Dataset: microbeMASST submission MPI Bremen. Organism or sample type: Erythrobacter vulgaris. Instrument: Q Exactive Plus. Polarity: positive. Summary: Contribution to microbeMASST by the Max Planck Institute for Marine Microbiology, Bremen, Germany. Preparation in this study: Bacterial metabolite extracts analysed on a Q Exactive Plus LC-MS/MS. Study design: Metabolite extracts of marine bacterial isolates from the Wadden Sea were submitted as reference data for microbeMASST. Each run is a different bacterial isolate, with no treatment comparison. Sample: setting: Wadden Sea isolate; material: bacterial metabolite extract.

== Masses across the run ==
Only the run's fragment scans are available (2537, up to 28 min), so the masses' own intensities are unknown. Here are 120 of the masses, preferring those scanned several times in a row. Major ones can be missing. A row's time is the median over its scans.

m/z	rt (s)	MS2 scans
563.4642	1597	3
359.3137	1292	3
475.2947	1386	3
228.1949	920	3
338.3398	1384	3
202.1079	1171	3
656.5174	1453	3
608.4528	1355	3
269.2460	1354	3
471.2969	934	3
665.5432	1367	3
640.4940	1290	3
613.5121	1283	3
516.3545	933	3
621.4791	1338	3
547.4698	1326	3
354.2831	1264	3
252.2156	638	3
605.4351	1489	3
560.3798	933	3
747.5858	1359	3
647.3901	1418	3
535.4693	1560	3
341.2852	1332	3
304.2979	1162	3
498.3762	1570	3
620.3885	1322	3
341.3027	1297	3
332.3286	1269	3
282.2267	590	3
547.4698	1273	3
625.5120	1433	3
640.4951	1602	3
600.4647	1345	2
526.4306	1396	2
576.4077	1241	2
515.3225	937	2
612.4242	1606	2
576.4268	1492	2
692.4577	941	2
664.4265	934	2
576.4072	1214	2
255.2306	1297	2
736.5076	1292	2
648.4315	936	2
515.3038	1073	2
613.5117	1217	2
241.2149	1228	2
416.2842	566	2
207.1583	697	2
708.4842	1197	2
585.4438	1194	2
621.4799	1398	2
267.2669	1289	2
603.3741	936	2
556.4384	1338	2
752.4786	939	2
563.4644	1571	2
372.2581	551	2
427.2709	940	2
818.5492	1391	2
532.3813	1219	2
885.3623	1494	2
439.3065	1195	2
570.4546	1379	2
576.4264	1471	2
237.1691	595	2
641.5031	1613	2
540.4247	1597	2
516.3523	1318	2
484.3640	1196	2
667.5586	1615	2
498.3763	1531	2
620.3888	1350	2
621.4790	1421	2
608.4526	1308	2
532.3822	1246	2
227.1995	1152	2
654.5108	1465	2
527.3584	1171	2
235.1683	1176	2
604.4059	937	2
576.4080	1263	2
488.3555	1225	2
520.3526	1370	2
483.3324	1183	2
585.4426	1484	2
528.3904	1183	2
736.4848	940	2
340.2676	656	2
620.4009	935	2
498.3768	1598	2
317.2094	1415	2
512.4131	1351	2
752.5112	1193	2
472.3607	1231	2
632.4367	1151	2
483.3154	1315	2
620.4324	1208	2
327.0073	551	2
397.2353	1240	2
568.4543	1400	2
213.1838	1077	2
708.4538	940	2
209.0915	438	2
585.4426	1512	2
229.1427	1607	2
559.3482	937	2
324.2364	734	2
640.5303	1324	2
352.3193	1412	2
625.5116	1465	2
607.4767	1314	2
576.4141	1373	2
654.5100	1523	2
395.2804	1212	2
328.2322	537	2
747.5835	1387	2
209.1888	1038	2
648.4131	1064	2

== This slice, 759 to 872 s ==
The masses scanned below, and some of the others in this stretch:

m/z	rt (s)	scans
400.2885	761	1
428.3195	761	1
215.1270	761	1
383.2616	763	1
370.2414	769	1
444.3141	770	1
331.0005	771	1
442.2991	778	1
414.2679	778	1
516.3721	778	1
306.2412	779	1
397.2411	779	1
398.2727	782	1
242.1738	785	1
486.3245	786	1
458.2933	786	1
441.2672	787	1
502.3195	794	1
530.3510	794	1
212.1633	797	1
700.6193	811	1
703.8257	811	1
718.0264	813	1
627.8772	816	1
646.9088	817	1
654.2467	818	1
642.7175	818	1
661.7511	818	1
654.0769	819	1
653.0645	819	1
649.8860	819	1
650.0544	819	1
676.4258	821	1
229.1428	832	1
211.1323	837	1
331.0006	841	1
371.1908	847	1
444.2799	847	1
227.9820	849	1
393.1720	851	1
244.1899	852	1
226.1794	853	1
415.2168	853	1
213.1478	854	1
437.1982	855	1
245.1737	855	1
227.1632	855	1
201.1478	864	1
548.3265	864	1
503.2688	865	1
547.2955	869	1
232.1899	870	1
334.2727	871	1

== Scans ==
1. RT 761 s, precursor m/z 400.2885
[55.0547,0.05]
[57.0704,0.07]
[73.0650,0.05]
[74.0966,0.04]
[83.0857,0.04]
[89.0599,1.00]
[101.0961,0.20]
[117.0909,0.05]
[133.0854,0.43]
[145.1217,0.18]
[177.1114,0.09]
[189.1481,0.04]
Likely CCCCOCCOCCOCCOCCOCCOCCOCCO (C18H38O8, [M+NH4]+). Class: Organooxygen compounds.
Assigned peaks:
- 189.1481 C10H21O3+ from *CCOCCOCCOCCCC
- 177.1114 C8H17O4+ from *CCOCCOCCOCCO
- 145.1217 C8H17O2+ from *CCOCCOCCCC
- 133.0854 C6H13O3+ from *CCOCCOCCO
- 117.0909 C6H13O2+ from *OCCOCCCC
- 101.0961 C6H13O+ from *CCOCCCC
- 89.0599 C4H9O2+ from *CCOCCO
- 73.0650 C4H9O+ from *OCCCC
- 57.0704 C4H9+ from *CCCC
- 55.0547 C4H7+
Ranked candidates for C18H38O8 [M+NH4]+:
- CCCCOCCOCCOCCOCCOCCOCCOCCO: 72%
- not listed: 28%

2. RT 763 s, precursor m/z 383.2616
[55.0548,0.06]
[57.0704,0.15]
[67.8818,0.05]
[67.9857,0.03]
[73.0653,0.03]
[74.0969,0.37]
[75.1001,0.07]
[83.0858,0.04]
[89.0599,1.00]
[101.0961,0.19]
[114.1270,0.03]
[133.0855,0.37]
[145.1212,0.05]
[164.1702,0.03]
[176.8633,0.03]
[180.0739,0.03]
Elutes with scan 1, and the two masses fit one molecule, C18H38O8, as [M+NH4]+ there and [M+H]+ here. Tentatively CCCCOCCOCCOCCOCCOCCOCCOCCO (C18H38O8, [M+H]+). Class: Organooxygen compounds.
Assigned peaks:
- 145.1212 C8H17O2+
- 133.0855 C6H13O3+
- 101.0961 C6H13O+
- 89.0599 C4H9O2+
- 57.0704 C4H9+
- 55.0548 C4H7+
Ranked candidates for C18H38O8 [M+H]+:
- CCCCOCCOCCOCCOCCOCCOCCOCCO: 58%
- not listed: 42%

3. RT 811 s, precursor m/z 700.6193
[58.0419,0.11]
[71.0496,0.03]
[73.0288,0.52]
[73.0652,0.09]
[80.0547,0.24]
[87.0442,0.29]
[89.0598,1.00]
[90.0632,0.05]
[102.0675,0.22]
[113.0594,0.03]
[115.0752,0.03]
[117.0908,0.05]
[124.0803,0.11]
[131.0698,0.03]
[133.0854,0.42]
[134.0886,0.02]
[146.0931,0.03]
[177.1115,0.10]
By mass alone: 133.0854 C6H13O3+, 89.0598 C4H9O2+, 87.0442 C4H7O2+, 73.0652 C4H9O+, 73.0288 C3H5O2+. Possible markers: 133.0854 (polyethylene glycol unit), 89.0598 (polyethylene glycol unit). No confident formula. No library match.

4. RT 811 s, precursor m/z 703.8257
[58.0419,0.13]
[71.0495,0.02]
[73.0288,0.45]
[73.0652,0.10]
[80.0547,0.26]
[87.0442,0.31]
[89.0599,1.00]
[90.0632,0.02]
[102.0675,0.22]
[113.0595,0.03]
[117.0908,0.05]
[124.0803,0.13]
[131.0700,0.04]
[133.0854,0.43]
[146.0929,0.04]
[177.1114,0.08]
By mass alone: 133.0854 C6H13O3+, 89.0599 C4H9O2+, 87.0442 C4H7O2+, 73.0652 C4H9O+, 73.0288 C3H5O2+. Possible markers: 133.0854 (polyethylene glycol unit), 89.0599 (polyethylene glycol unit). No confident formula. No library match.

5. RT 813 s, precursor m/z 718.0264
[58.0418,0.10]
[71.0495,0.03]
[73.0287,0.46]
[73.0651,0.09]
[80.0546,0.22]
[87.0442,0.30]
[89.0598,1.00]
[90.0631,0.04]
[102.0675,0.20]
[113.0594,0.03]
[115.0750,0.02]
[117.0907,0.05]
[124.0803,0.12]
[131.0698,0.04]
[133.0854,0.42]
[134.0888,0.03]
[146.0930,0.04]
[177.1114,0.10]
By mass alone: 133.0854 C6H13O3+, 89.0598 C4H9O2+, 87.0442 C4H7O2+, 73.0651 C4H9O+, 73.0287 C3H5O2+. Possible markers: 133.0854 (polyethylene glycol unit), 89.0598 (polyethylene glycol unit). No confident formula. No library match.

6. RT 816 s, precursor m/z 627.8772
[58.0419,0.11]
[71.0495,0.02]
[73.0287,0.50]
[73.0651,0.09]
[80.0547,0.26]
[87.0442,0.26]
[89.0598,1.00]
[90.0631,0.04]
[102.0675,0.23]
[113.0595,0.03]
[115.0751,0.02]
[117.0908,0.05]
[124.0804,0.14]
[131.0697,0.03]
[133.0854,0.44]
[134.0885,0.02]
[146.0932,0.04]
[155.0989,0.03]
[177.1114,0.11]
By mass alone: 133.0854 C6H13O3+, 89.0598 C4H9O2+, 87.0442 C4H7O2+, 73.0651 C4H9O+, 73.0287 C3H5O2+. Possible markers: 133.0854 (polyethylene glycol unit), 89.0598 (polyethylene glycol unit). No confident formula. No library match.

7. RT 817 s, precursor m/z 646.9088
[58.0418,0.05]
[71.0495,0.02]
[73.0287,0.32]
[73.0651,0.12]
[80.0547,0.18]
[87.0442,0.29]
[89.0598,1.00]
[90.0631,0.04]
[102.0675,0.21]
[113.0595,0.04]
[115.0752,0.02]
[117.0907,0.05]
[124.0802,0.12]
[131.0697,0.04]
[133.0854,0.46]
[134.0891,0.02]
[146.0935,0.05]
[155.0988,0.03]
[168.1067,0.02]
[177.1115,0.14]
By mass alone: 133.0854 C6H13O3+, 117.0907 C6H13O2+, 89.0598 C4H9O2+, 87.0442 C4H7O2+, 73.0651 C4H9O+, 73.0287 C3H5O2+. Possible markers: 133.0854 (polyethylene glycol unit), 89.0598 (polyethylene glycol unit). No confident formula. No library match.

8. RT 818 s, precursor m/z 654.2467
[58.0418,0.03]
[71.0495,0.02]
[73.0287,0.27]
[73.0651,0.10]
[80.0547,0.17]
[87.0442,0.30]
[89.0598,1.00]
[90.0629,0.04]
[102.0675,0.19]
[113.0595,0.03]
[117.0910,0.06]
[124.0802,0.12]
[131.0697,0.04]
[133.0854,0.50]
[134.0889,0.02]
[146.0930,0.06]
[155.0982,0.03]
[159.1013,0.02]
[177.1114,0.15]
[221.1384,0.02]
By mass alone: 117.0910 C6H13O2+, 89.0598 C4H9O2+, 87.0442 C4H7O2+, 73.0651 C4H9O+, 73.0287 C3H5O2+. Possible markers: 89.0598 (polyethylene glycol unit). No confident formula. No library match.

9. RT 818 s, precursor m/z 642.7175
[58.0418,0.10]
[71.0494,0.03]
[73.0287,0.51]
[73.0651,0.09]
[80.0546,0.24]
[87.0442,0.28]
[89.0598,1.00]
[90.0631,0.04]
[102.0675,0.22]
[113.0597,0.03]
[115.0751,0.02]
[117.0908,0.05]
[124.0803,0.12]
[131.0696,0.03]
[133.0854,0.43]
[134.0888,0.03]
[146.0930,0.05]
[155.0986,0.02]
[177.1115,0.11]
By mass alone: 133.0854 C6H13O3+, 89.0598 C4H9O2+, 87.0442 C4H7O2+, 73.0651 C4H9O+, 73.0287 C3H5O2+. Possible markers: 133.0854 (polyethylene glycol unit), 89.0598 (polyethylene glycol unit). No confident formula. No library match.

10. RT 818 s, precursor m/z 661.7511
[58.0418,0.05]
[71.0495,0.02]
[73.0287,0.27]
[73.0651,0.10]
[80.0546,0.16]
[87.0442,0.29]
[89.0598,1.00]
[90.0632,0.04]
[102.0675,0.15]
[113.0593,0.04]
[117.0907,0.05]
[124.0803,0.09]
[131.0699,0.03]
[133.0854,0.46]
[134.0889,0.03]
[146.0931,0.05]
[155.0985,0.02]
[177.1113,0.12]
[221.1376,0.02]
By mass alone: 89.0598 C4H9O2+, 87.0442 C4H7O2+, 73.0651 C4H9O+, 73.0287 C3H5O2+. Possible markers: 89.0598 (polyethylene glycol unit). No confident formula. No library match.

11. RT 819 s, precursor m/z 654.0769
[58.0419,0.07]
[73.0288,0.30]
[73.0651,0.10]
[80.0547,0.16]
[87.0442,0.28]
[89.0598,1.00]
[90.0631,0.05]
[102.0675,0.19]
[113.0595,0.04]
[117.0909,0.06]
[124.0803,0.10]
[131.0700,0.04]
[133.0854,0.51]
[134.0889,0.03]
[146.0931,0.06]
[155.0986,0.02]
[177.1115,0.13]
By mass alone: 133.0854 C6H13O3+, 117.0909 C6H13O2+, 89.0598 C4H9O2+, 87.0442 C4H7O2+, 73.0651 C4H9O+, 73.0288 C3H5O2+. Possible markers: 133.0854 (polyethylene glycol unit), 89.0598 (polyethylene glycol unit). No confident formula. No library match.

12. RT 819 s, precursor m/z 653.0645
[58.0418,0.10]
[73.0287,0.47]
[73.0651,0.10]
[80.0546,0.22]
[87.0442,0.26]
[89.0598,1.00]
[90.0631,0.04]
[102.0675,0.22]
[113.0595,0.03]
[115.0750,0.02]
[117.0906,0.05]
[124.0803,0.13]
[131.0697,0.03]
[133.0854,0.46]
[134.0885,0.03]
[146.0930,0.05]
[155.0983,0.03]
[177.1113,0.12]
Formula candidates: C19H25O25+, score 0.81. If right, neutral C19H24O25, [M+H]+. Assuming C19H25O25+: assigned ions: 177.1113 C8H17O4+, 133.0854 C6H13O3+, 117.0906 C6H13O2+, 89.0598 C4H9O2+, 87.0442 C4H7O2+, 73.0651 C4H9O+, 73.0287 C3H5O2+. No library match.

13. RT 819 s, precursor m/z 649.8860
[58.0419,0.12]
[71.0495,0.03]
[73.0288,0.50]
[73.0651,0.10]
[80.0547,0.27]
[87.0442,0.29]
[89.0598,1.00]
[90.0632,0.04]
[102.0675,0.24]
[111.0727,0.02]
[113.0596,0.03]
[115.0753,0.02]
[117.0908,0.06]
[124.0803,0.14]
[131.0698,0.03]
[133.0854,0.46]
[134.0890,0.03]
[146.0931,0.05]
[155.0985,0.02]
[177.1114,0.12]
By mass alone: 133.0854 C6H13O3+, 117.0908 C6H13O2+, 89.0598 C4H9O2+, 87.0442 C4H7O2+, 73.0651 C4H9O+, 73.0288 C3H5O2+. Possible markers: 133.0854 (polyethylene glycol unit), 89.0598 (polyethylene glycol unit). No confident formula. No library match.

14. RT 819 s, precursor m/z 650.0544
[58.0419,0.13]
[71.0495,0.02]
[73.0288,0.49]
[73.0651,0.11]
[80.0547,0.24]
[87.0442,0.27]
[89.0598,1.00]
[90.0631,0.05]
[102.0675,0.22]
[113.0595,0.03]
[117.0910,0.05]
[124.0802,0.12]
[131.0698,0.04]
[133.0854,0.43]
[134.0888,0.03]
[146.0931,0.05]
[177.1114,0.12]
By mass alone: 133.0854 C6H13O3+, 89.0598 C4H9O2+, 87.0442 C4H7O2+, 73.0651 C4H9O+, 73.0288 C3H5O2+. Possible markers: 133.0854 (polyethylene glycol unit), 89.0598 (polyethylene glycol unit). No confident formula. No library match.

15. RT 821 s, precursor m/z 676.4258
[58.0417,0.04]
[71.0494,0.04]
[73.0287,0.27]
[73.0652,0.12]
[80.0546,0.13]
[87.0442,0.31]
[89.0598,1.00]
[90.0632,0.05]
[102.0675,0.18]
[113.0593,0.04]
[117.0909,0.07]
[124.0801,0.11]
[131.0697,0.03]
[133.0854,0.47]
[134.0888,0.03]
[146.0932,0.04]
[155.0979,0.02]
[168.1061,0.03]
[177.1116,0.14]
By mass alone: 133.0854 C6H13O3+, 117.0909 C6H13O2+, 89.0598 C4H9O2+, 87.0442 C4H7O2+, 73.0652 C4H9O+, 73.0287 C3H5O2+. Possible markers: 133.0854 (polyethylene glycol unit), 89.0598 (polyethylene glycol unit). No confident formula. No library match.

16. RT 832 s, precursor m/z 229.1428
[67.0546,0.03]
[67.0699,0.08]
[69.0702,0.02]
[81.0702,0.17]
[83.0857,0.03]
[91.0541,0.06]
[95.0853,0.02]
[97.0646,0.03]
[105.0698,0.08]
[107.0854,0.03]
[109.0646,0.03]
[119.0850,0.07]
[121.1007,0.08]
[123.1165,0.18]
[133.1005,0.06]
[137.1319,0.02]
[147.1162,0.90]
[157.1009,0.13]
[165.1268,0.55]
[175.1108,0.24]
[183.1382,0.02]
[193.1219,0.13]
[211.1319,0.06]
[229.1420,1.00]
Tentative: FA 12:2;O2 (C12H20O4, [M+H]+). Compound class: fatty acid.
Assigned peaks:
- 229.1420 C12H21O4+ precursor
- 193.1219 C12H17O2+ (loss of 2 H2O)
- 183.1382 C11H19O2+ (loss of CH2O2)
- 175.1108 C12H15O+ (loss of 3 H2O)
- 165.1268 C11H17O+ (loss of CH2O2 + H2O)
- 157.1009 C12H13+
- 147.1162 C11H15+
- 137.1319 C10H17+ (loss of C2H4O4)
- 133.1005 C10H13+
- 123.1165 C9H15+
- 121.1007 C9H13+
- 119.0850 C9H11+
- 109.0646 C7H9O+
- 107.0854 C8H11+
- 105.0698 C8H9+
- 97.0646 C6H9O+
- 95.0853 C7H11+
- 91.0541 C7H7+
- 83.0857 C6H11+
- 81.0702 C6H9+
- 69.0702 C5H9+
- 67.0546 C5H7+

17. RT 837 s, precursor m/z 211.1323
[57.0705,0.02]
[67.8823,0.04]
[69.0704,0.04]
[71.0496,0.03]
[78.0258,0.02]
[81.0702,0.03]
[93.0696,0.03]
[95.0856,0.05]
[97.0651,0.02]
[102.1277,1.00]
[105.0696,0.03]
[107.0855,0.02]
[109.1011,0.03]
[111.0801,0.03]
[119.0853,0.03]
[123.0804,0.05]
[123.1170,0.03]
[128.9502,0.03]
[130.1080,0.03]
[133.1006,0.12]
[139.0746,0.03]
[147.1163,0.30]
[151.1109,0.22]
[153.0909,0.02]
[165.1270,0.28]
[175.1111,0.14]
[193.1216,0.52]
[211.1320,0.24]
Elutes with scan 16, and the two masses fit one molecule, C12H20O4, as [M+H]+ there and [M+H-H2O]+ here. The ion is then C12H19O3+.
Assigned peaks:
- 211.1320 C12H19O3+ precursor
- 193.1216 C12H17O2+ (loss of H2O)
- 175.1111 C12H15O+ (loss of 2 H2O)
- 165.1270 C11H17O+ (loss of CH2O2)
- 151.1109 C10H15O+ (loss of C2H4O2)
- 147.1163 C11H15+ (loss of CH2O2 + H2O)
- 133.1006 C10H13+ (loss of C2H6O3)
- 123.0804 C8H11O+ (loss of C4H8O2)
- 95.0856 C7H11+
Ranked candidates for C12H18O3 [M+H]+:
- Jasmonic acid, CCC=CCC1C(=O)CCC1CC(=O)O: 17%
- not listed: 83%

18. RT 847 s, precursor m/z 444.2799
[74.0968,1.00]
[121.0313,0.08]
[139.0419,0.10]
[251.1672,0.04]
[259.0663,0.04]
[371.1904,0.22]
By mass alone: 74.0968 C4H12N+. Formula candidates: C19H42NO10+, score 0.10. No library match.

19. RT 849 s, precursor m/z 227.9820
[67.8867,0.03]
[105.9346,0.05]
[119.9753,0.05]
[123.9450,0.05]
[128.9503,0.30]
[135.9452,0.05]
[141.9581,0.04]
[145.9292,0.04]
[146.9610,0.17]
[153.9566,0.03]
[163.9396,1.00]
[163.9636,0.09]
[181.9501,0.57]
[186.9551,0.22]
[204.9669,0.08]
Likely inorganic or metal-containing ion.

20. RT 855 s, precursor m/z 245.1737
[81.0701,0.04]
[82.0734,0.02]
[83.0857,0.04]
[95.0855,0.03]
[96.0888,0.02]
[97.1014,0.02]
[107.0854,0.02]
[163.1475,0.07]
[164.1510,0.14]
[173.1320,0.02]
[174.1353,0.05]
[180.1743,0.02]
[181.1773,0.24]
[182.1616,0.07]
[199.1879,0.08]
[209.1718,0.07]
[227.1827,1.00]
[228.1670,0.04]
Ion formula probably C13H25O4+. Some main peaks are unassigned, so the spectrum may be mixed.

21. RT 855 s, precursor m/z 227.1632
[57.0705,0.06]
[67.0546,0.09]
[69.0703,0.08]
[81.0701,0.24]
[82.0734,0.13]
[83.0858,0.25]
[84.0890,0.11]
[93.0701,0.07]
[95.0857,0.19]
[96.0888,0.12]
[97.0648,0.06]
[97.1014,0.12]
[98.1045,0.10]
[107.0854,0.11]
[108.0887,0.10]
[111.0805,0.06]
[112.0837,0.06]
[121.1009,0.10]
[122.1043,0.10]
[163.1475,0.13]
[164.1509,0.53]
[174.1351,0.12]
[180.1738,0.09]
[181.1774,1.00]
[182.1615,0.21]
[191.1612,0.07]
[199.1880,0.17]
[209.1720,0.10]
Ion C13H23O3+, likely [M+H]+ of C13H22O3; structure open.

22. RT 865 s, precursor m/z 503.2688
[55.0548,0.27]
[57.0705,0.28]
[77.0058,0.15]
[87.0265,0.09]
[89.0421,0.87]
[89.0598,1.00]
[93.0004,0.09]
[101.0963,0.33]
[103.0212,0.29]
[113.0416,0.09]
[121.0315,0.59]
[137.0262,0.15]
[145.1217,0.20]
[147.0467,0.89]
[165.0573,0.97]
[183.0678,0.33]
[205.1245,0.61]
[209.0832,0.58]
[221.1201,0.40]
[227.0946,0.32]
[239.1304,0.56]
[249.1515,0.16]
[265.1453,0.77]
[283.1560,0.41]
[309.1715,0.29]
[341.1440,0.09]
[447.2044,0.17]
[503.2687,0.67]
By mass alone: 145.1217 C8H17O2+, 101.0963 C6H13O+, 89.0598 C4H9O2+, 55.0548 C4H7+. Possible markers: 89.0598 (polyethylene glycol unit). No confident formula. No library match.

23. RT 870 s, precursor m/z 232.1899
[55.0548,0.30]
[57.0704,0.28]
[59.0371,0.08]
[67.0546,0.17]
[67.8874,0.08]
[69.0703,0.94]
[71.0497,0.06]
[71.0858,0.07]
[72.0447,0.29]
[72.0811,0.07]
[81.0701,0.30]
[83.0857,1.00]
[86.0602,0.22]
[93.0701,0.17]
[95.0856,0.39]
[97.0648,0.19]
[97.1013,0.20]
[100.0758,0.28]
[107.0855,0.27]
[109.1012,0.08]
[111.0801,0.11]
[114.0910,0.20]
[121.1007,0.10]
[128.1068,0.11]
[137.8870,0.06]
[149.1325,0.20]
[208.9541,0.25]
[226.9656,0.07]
Ion C12H26NO3+, likely [M+H]+ of C12H25NO3; structure open.
Assigned peaks:
- 149.1325 C11H17+
- 128.1068 C7H14NO+
- 121.1007 C9H13+
- 114.0910 C6H12NO+
- 111.0801 C7H11O+
- 109.1012 C8H13+
- 107.0855 C8H11+
- 100.0758 C5H10NO+
- 97.1013 C7H13+
- 97.0648 C6H9O+
- 95.0856 C7H11+
- 93.0701 C7H9+
- 86.0602 C4H8NO+
- 83.0857 C6H11+
- 81.0701 C6H9+
- 72.0811 C4H10N+
- 72.0447 C3H6NO+
- 71.0858 C5H11+
- 71.0497 C4H7O+
- 69.0703 C5H9+
- 67.0546 C5H7+
- 57.0704 C4H9+
- 55.0548 C4H7+

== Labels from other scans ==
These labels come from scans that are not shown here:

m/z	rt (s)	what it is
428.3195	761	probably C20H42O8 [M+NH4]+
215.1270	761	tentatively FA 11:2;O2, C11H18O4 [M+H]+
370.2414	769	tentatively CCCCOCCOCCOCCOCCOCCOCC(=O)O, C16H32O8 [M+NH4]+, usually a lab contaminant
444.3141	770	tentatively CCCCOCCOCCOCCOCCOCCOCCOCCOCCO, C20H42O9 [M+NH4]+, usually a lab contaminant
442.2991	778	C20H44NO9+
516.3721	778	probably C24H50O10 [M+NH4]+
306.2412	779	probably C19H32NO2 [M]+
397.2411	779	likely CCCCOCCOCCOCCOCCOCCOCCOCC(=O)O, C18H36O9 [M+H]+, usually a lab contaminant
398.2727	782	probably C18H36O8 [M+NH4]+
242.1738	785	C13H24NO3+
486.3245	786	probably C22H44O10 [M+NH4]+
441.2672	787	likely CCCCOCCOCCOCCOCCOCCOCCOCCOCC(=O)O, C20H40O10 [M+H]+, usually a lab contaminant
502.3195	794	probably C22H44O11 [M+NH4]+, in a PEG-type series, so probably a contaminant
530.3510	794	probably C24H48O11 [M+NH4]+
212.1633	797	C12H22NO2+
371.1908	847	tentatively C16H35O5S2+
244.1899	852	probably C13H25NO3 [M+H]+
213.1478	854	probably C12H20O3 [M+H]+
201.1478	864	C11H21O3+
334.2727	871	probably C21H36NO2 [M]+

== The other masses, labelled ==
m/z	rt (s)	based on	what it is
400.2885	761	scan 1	likely CCCCOCCOCCOCCOCCOCCOCCOCCO, C18H38O8 [M+NH4]+, usually a lab contaminant
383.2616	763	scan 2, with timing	probably [M+H]+ of the molecule that gives 400.2885 (likely CCCCOCCOCCOCCOCCOCCOCCOCCO), usually a lab contaminant
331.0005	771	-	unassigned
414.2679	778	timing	probably [M+NH4]+ of the molecule that gives 397.2411 (likely CCCCOCCOCCOCCOCCOCCOCCOCC(=O)O), usually a lab contaminant
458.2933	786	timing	probably [M+NH4]+ of the molecule that gives 441.2672 (likely CCCCOCCOCCOCCOCCOCCOCCOCCOCC(=O)O), usually a lab contaminant
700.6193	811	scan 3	unassigned
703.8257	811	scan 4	unassigned
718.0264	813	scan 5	unassigned
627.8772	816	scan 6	unassigned
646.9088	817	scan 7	unassigned
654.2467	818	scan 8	unassigned
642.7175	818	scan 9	unassigned
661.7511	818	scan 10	unassigned
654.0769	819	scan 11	unassigned
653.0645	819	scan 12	unassigned
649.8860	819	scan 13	unassigned
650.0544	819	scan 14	unassigned
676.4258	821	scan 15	unassigned
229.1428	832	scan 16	tentatively FA 12:2;O2 or an isomer, C12H20O4 [M+H]+
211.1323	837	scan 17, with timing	probably [M+H-H2O]+ of the molecule that gives 229.1428 (tentatively FA 12:2;O2 or an isomer)
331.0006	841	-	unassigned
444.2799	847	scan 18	unassigned
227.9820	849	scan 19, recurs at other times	probably an inorganic or metal-containing ion (perhaps background, or a peak's tail)
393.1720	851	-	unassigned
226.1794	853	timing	probably [M+H-H2O]+ of the molecule that gives 244.1899 (C13H25NO3)
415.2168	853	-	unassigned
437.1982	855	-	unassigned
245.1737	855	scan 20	tentatively C13H25O4+ (the spectrum may be mixed)
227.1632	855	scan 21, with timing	probably [M+H-NH3]+ of the molecule that gives 244.1899 (C13H25NO3)
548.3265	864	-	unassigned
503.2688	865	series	probably an ethoxylated polymer, in a series with steps of C2H4O
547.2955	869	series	probably an ethoxylated polymer, in a series with steps of C2H4O
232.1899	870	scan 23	probably C12H25NO3 [M+H]+

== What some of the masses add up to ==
- At 761 s, 2 masses probably come from one molecule, likely CCCCOCCOCCOCCOCCOCCOCCOCCO (C18H38O8), usually a lab contaminant: 400.2885 [M+NH4]+ and 383.2616 [M+H]+.
- At 779 s, 2 masses probably come from one molecule, likely CCCCOCCOCCOCCOCCOCCOCCOCC(=O)O (C18H36O9), usually a lab contaminant: 397.2411 [M+H]+ and 414.2679 [M+NH4]+.
- At 787 s, 2 masses probably come from one molecule, likely CCCCOCCOCCOCCOCCOCCOCCOCCOCC(=O)O (C20H40O10), usually a lab contaminant: 441.2672 [M+H]+ and 458.2933 [M+NH4]+.
- At 832 s, 2 masses probably come from one molecule, tentatively FA 12:2;O2 or an isomer (C12H20O4): 229.1428 [M+H]+ and 211.1323 [M+H-H2O]+.
- At 852 s, 3 masses probably come from one molecule, C13H25NO3: 244.1899 [M+H]+, 226.1794 [M+H-H2O]+ and 227.1632 [M+H-NH3]+.